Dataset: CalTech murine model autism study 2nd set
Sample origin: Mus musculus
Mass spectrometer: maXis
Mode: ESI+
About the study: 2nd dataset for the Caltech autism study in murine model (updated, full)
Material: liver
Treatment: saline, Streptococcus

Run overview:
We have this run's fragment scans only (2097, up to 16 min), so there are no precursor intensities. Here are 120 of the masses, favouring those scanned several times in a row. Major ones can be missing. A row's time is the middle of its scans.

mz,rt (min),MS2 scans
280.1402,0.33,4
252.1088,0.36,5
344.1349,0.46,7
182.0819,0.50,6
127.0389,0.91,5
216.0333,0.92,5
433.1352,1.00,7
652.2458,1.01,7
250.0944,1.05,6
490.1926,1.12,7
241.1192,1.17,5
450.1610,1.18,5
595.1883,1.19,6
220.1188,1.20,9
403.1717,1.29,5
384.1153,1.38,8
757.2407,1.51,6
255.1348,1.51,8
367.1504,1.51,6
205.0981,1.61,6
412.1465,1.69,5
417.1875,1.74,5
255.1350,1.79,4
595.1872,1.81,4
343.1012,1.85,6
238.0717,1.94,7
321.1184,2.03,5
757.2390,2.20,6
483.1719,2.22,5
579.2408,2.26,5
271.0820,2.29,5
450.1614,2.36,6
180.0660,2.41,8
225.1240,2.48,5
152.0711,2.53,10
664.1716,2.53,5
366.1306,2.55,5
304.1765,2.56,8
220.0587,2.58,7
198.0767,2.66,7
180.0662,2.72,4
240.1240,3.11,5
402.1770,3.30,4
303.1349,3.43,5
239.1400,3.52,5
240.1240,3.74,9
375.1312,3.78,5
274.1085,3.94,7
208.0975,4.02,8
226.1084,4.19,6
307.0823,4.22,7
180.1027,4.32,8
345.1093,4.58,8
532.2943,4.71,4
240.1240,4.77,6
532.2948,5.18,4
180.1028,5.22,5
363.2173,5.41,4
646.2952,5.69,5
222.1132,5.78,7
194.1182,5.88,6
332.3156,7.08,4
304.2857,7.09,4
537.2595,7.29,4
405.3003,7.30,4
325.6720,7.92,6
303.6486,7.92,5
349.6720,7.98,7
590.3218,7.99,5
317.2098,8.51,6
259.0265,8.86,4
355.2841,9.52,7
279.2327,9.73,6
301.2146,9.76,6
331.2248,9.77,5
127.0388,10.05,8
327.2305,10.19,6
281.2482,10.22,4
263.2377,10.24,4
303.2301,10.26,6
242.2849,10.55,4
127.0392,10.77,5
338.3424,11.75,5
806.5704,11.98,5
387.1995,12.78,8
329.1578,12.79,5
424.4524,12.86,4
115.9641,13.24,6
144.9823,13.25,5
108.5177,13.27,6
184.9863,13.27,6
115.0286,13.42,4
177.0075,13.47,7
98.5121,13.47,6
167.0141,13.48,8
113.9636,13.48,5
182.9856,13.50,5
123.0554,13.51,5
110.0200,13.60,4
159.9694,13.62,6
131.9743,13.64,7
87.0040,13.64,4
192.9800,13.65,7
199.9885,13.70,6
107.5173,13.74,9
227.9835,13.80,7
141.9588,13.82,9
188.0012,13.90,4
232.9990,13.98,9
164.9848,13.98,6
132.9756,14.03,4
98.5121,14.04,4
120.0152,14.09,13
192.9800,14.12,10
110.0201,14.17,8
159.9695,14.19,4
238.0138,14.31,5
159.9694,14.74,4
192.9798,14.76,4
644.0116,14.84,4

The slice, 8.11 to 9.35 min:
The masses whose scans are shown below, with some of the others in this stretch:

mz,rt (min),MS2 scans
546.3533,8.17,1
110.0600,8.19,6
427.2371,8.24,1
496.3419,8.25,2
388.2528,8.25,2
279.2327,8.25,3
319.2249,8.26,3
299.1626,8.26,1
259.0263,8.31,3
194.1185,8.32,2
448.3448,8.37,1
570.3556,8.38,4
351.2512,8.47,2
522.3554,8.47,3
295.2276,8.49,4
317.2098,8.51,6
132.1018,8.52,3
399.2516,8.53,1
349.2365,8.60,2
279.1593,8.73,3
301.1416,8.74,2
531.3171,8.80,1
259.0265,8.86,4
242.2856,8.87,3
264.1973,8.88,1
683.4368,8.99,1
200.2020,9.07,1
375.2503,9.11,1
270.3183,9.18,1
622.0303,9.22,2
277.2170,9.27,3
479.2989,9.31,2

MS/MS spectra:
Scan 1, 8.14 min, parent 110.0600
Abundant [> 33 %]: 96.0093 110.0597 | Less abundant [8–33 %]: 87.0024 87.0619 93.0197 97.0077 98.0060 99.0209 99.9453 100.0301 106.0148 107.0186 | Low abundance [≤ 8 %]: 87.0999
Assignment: Tentative composition C6H8NO+. This scan alone may not settle the call. Much of the strong signal is not assigned to this ion.

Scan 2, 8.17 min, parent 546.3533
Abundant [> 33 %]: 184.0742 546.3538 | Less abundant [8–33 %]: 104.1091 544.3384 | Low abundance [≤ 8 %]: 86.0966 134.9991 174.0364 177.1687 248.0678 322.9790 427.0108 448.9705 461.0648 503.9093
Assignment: Tentatively the lipid LPC 20:3 (C28H52NO7P, [M+H]+).
Peak assignments: 86.0966 C5H12N+; 184.0742 C5H15NO4P+; 248.0678 C9H15NO5P+; 546.3538 C28H53NO7P+ precursor

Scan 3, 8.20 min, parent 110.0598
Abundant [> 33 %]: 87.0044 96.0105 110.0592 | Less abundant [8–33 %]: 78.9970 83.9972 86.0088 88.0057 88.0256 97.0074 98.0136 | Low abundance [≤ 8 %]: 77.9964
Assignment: Tentative composition C6H8NO+. Much of the strong signal is not assigned to this ion.

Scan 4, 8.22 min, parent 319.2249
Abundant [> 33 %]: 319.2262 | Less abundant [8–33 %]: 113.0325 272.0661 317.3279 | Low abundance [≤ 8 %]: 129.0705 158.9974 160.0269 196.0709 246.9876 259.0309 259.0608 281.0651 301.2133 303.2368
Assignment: Tentative composition C18H32NaO3+. This ion alone may not settle the call.

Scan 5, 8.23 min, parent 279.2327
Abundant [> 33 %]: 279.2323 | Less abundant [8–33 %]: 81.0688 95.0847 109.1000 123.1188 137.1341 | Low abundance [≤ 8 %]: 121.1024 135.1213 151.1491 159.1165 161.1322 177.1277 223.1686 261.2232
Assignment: The ion is C18H31O2+. This scan alone may not settle the call.

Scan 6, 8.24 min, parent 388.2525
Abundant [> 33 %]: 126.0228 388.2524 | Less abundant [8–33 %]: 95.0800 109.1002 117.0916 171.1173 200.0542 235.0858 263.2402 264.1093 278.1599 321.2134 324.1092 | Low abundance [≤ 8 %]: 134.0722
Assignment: Probably FA 18:2 amide of taurine, C20H37NO4S, as [M+H]+.
Peak assignments: 109.1002 C8H13+; 117.0916 C6H13O2+; 126.0228 C2H8NO3S+; 171.1173 C13H15+; 388.2524 C20H38NO4S+ precursor

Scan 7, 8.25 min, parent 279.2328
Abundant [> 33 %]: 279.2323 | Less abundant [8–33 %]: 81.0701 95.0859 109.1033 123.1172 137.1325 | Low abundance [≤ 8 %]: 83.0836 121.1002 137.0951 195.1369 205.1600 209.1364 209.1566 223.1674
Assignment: The ion is C18H31O2+. This scan alone may not settle the call.
Peak assignments: 81.0701 C6H9+; 95.0859 C7H11+; 123.1172 C9H15+; 137.1325 C10H17+; 195.1369 C12H19O2+; 205.1600 C14H21O+; 279.2323 C18H31O2+ precursor

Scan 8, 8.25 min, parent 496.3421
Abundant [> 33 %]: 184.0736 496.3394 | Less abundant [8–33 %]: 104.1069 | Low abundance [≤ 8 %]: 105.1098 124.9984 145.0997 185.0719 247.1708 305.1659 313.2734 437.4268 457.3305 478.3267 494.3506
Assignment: [M+H]+ of LPC 16:0, C24H50NO7P (rule-based lipid annotation). The spectrum gives chain length, not branching or attachment site.
Peak assignments: 104.1069 C5H14NO+; 184.0736 C5H15NO4P+; 247.1708 C16H23O2+; 313.2734 C19H37O3+; 457.3305 C22H50O7P+; 478.3267 C24H49NO6P+; 496.3394 C24H51NO7P+ precursor

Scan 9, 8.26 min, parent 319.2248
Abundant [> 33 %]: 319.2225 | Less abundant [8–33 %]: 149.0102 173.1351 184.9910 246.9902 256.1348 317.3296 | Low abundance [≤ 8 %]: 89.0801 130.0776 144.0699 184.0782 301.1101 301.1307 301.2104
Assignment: The ion is C18H32NaO3+. This ion alone may not settle the call.

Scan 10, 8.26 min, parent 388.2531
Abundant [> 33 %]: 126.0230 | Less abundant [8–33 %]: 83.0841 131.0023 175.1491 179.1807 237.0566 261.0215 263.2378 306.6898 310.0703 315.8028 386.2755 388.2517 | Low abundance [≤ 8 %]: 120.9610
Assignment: Probably FA 18:2 amide of taurine, C20H37NO4S, as [M+H]+.
Peak assignments: 126.0230 C2H8NO3S+; 175.1491 C13H19+; 179.1807 C13H23+; 263.2378 C18H31O+; 388.2517 C20H38NO4S+ precursor

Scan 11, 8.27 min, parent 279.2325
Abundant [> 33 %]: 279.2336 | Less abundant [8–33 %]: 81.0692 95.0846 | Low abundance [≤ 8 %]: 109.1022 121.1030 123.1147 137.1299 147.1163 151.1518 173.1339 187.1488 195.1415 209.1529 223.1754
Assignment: The ion is C18H31O2+. This scan alone may not settle the call.
Peak assignments: 81.0692 C6H9+; 95.0846 C7H11+; 109.1022 C8H13+; 147.1163 C11H15+; 209.1529 C13H21O2+; 279.2336 C18H31O2+ precursor

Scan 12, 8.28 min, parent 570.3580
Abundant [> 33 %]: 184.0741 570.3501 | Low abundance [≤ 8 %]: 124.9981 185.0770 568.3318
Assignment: Likely formula C30H52NO7P ([M+H]+, ion C30H53NO7P+). This scan alone may not settle the call.
Peak assignments: 184.0741 C5H15NO4P+; 570.3501 C30H53NO7P+ precursor

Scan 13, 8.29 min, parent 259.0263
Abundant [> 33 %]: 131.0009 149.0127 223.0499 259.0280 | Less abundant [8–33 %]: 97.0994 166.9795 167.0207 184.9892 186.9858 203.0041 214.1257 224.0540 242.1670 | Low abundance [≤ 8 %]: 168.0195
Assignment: Reads as metal adduct ion.

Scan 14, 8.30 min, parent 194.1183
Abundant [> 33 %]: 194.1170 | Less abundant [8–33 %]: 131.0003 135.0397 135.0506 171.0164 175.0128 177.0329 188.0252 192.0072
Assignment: Tentative composition C11H16NO2+. This scan alone may not settle the call.

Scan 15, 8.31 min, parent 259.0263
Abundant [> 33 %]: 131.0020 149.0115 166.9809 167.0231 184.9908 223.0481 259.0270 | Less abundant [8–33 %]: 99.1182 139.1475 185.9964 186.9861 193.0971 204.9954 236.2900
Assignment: Likely iron adduct ion: FeC9H15O5+. This scan alone may not settle the call.

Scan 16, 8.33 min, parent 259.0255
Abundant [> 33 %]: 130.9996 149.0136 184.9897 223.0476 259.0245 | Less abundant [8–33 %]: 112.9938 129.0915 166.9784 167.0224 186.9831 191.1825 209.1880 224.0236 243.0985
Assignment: Reads as metal adduct ion.

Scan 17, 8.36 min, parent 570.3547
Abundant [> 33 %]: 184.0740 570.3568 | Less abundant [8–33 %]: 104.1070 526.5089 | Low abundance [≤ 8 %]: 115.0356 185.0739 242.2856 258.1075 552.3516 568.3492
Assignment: [M+H]+ of LPC 22:5, C30H52NO7P (rule-based lipid annotation).
Peak assignments: 104.1070 C5H14NO+; 184.0740 C5H15NO4P+; 242.2856 C16H36N+; 570.3568 C30H53NO7P+ precursor

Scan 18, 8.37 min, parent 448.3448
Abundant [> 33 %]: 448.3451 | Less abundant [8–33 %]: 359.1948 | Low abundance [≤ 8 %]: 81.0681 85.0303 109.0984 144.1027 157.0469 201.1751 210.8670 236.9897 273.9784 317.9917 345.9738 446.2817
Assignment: Tentative composition C27H46NO4+. This scan alone may not settle the call.

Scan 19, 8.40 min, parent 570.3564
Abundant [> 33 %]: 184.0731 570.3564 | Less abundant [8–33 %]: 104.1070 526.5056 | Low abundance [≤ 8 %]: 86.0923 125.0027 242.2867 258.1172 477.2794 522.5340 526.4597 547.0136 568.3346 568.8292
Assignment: Level 3: LPC 22:5 | C30H52NO7P | [M+H]+.
Peak assignments: 104.1070 C5H14NO+; 184.0731 C5H15NO4P+; 242.2867 C16H36N+; 477.2794 C27H42O5P+; 570.3564 C30H53NO7P+ precursor

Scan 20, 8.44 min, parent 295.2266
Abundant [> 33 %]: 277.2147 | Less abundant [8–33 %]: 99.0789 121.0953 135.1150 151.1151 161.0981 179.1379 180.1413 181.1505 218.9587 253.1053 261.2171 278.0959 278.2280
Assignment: Tentative composition C18H31O3+. Much of the strong signal is not assigned to this ion.

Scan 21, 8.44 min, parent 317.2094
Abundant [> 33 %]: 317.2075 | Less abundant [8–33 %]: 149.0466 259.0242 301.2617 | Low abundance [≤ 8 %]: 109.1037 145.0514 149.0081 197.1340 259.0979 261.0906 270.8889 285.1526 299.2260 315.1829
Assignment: The ion is C18H30NaO3+. This ion alone may not settle the call.

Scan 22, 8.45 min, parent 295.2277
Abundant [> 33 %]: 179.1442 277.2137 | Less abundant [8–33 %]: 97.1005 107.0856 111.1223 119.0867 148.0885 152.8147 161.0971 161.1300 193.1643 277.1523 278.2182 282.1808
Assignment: Likely formula C18H30O3 ([M+H]+, ion C18H31O3+).

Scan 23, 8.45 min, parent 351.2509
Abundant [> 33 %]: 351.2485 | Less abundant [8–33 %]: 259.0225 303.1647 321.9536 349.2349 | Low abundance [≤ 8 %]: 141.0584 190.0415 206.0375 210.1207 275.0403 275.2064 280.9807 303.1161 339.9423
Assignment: The ion is C19H36NaO4+. This ion alone may not settle the call.

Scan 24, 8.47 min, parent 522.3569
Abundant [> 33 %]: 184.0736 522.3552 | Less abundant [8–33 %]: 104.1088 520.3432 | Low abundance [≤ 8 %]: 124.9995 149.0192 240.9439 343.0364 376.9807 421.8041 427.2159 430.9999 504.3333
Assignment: The ion is C26H53NO7P+. Likely class: Glycerophospholipids.
Peak assignments: 124.9995 C2H6O4P+; 184.0736 C5H15NO4P+; 522.3552 C26H53NO7P+ precursor

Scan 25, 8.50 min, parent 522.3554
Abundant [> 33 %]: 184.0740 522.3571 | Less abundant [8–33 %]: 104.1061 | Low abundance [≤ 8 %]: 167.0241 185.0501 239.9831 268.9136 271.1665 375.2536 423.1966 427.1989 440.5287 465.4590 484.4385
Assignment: Fragments are those of a lysophosphatidylcholine. Mass fits LPC 18:1, C26H52NO7P, as [M+H]+. Double-bond position and branching are not determined.
Peak assignments: 104.1061 C5H14NO+; 184.0740 C5H15NO4P+; 271.1665 C11H28O5P+; 375.2536 C23H35O4+; 522.3571 C26H53NO7P+ precursor

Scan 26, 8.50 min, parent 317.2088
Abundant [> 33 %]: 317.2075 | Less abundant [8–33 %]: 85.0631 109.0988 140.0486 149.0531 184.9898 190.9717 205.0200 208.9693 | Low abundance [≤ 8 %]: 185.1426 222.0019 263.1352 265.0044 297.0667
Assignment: Comes out with scan 22, and the two masses fit one molecule, C18H30O3, as [M+H]+ there and [M+Na]+ here. So this ion is probably C18H30NaO3+.

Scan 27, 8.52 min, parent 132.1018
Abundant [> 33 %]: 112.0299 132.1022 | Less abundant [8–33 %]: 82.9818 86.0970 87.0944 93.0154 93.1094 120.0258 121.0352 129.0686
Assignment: Likely formula C6H13NO2 ([M+H]+, ion C6H14NO2+).

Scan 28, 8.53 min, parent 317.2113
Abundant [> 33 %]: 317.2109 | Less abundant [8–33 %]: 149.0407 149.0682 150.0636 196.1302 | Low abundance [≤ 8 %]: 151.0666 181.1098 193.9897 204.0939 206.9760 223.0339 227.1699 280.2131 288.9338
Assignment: Appears at about the same time as scan 22, and together they fit one molecule, C18H30O3, as [M+H]+ there and [M+Na]+ here. The ion is then C18H30NaO3+.

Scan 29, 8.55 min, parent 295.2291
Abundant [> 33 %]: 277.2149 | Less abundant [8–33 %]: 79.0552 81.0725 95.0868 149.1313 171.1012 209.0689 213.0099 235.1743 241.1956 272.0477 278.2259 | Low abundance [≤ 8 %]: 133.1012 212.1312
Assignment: Tentative composition C18H31O3+.
Peak assignments: 79.0552 C6H7+; 95.0868 C7H11+; 133.1012 C10H13+; 171.1012 C9H15O3+; 241.1956 C18H25+; 277.2149 C18H29O2+; 278.2259 C18H30O2+•

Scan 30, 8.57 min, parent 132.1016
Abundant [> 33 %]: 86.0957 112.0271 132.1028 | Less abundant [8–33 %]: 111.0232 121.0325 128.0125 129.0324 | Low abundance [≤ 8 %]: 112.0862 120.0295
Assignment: Likely formula C6H13NO2 ([M+H]+, ion C6H14NO2+).

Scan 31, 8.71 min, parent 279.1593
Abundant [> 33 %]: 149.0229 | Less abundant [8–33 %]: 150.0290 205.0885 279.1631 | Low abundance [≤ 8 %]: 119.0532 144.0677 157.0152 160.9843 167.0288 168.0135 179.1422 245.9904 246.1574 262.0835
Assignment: Tentatively Dibutyl phthalate, CCCCOC(=O)c1ccccc1C(=O)OCCCC or a related isomer (C16H22O4, [M+H]+). Likely class: Benzene and substituted derivatives. This scan alone may not settle the call.
Peak assignments: 149.0229 C8H5O3+; 179.1422 C12H19O+; 279.1631 C16H23O4+ precursor
Possible structures for C16H22O4 [M+H]+ (probability): Dibutyl phthalate, CCCCOC(=O)c1ccccc1C(=O)OCCCC 30%; Butyl isobutyl phthalate, CCCCOC(=O)c1ccccc1C(=O)OCC(C)C 12%; other 58%

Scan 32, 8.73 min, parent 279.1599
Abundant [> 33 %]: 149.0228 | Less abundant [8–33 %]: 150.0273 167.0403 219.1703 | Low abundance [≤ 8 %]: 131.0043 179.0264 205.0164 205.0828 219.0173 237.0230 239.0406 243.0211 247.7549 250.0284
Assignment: Tentatively Dibutyl phthalate, CCCCOC(=O)c1ccccc1C(=O)OCCCC or a related isomer (C16H22O4, [M+H]+). Likely class: Benzene and substituted derivatives.
Peak assignments: 149.0228 C8H5O3+
Possible structures for C16H22O4 [M+H]+ (probability): Dibutyl phthalate, CCCCOC(=O)c1ccccc1C(=O)OCCCC 22%; Butyl isobutyl phthalate, CCCCOC(=O)c1ccccc1C(=O)OCC(C)C 8%; other 70%

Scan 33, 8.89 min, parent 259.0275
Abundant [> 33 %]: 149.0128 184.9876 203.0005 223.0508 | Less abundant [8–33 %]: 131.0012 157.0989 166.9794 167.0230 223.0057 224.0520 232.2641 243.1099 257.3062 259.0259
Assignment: Reads as metal adduct ion.

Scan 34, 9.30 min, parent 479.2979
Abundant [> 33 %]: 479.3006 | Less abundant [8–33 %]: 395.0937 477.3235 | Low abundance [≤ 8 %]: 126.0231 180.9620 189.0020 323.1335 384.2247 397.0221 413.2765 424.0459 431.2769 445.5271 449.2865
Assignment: Losses from the precursor: CH2O to 449.2865. Formula: undetermined. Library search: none.

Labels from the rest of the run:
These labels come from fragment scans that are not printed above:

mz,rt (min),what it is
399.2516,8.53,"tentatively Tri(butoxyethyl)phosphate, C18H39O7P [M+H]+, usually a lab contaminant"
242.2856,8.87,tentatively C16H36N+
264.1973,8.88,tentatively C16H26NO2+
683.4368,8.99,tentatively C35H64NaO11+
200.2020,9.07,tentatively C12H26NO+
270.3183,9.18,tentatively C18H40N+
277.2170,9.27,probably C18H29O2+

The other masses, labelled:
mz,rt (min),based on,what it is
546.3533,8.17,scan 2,"tentatively LPC 20:3, C28H52NO7P [M+H]+"
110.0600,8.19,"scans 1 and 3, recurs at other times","tentatively C6H8NO+ (the spectrum may be mixed) (perhaps background, or a peak's tail)"
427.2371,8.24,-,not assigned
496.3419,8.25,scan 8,"LPC 16:0, C24H50NO7P [M+H]+"
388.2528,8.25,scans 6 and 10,"likely FA 18:2 amide of taurine, C20H37NO4S [M+H]+"
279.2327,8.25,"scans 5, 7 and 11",probably C18H31O2+
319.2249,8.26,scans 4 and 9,tentatively C18H32NaO3+
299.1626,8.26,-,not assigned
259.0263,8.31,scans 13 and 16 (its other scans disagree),probably a metal adduct ion
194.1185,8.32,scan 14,tentatively C11H16NO2+
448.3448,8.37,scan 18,tentatively C27H46NO4+
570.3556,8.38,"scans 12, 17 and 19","LPC 22:5, C30H52NO7P [M+H]+"
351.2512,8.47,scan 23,probably C19H36NaO4+
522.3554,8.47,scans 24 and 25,"LPC 18:1, C26H52NO7P [M+H]+"
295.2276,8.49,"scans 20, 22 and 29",probably C18H30O3 [M+H]+
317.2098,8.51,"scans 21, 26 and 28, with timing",probably [M+Na]+ of the molecule that gives 295.2276 (C18H30O3)
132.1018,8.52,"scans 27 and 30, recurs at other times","probably C6H13NO2 [M+H]+ (perhaps background, or a peak's tail)"
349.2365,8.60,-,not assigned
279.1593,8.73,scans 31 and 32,"tentatively Dibutyl phthalate or an isomer, C16H22O4 [M+H]+, usually a lab contaminant"
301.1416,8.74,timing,"probably [M+Na]+ of the molecule that gives 279.1593 (tentatively Dibutyl phthalate or an isomer), usually a lab contaminant"
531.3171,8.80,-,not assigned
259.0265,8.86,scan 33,probably a metal adduct ion
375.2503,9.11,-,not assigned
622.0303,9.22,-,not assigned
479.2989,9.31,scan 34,not assigned

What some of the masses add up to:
- At 8.49 min, 2 masses probably come from one molecule, C18H30O3: 295.2276 [M+H]+ and 317.2098 [M+Na]+.
- At 8.73 min, 2 masses probably come from one molecule, tentatively Dibutyl phthalate or an isomer (C16H22O4), usually a lab contaminant: 279.1593 [M+H]+ and 301.1416 [M+Na]+.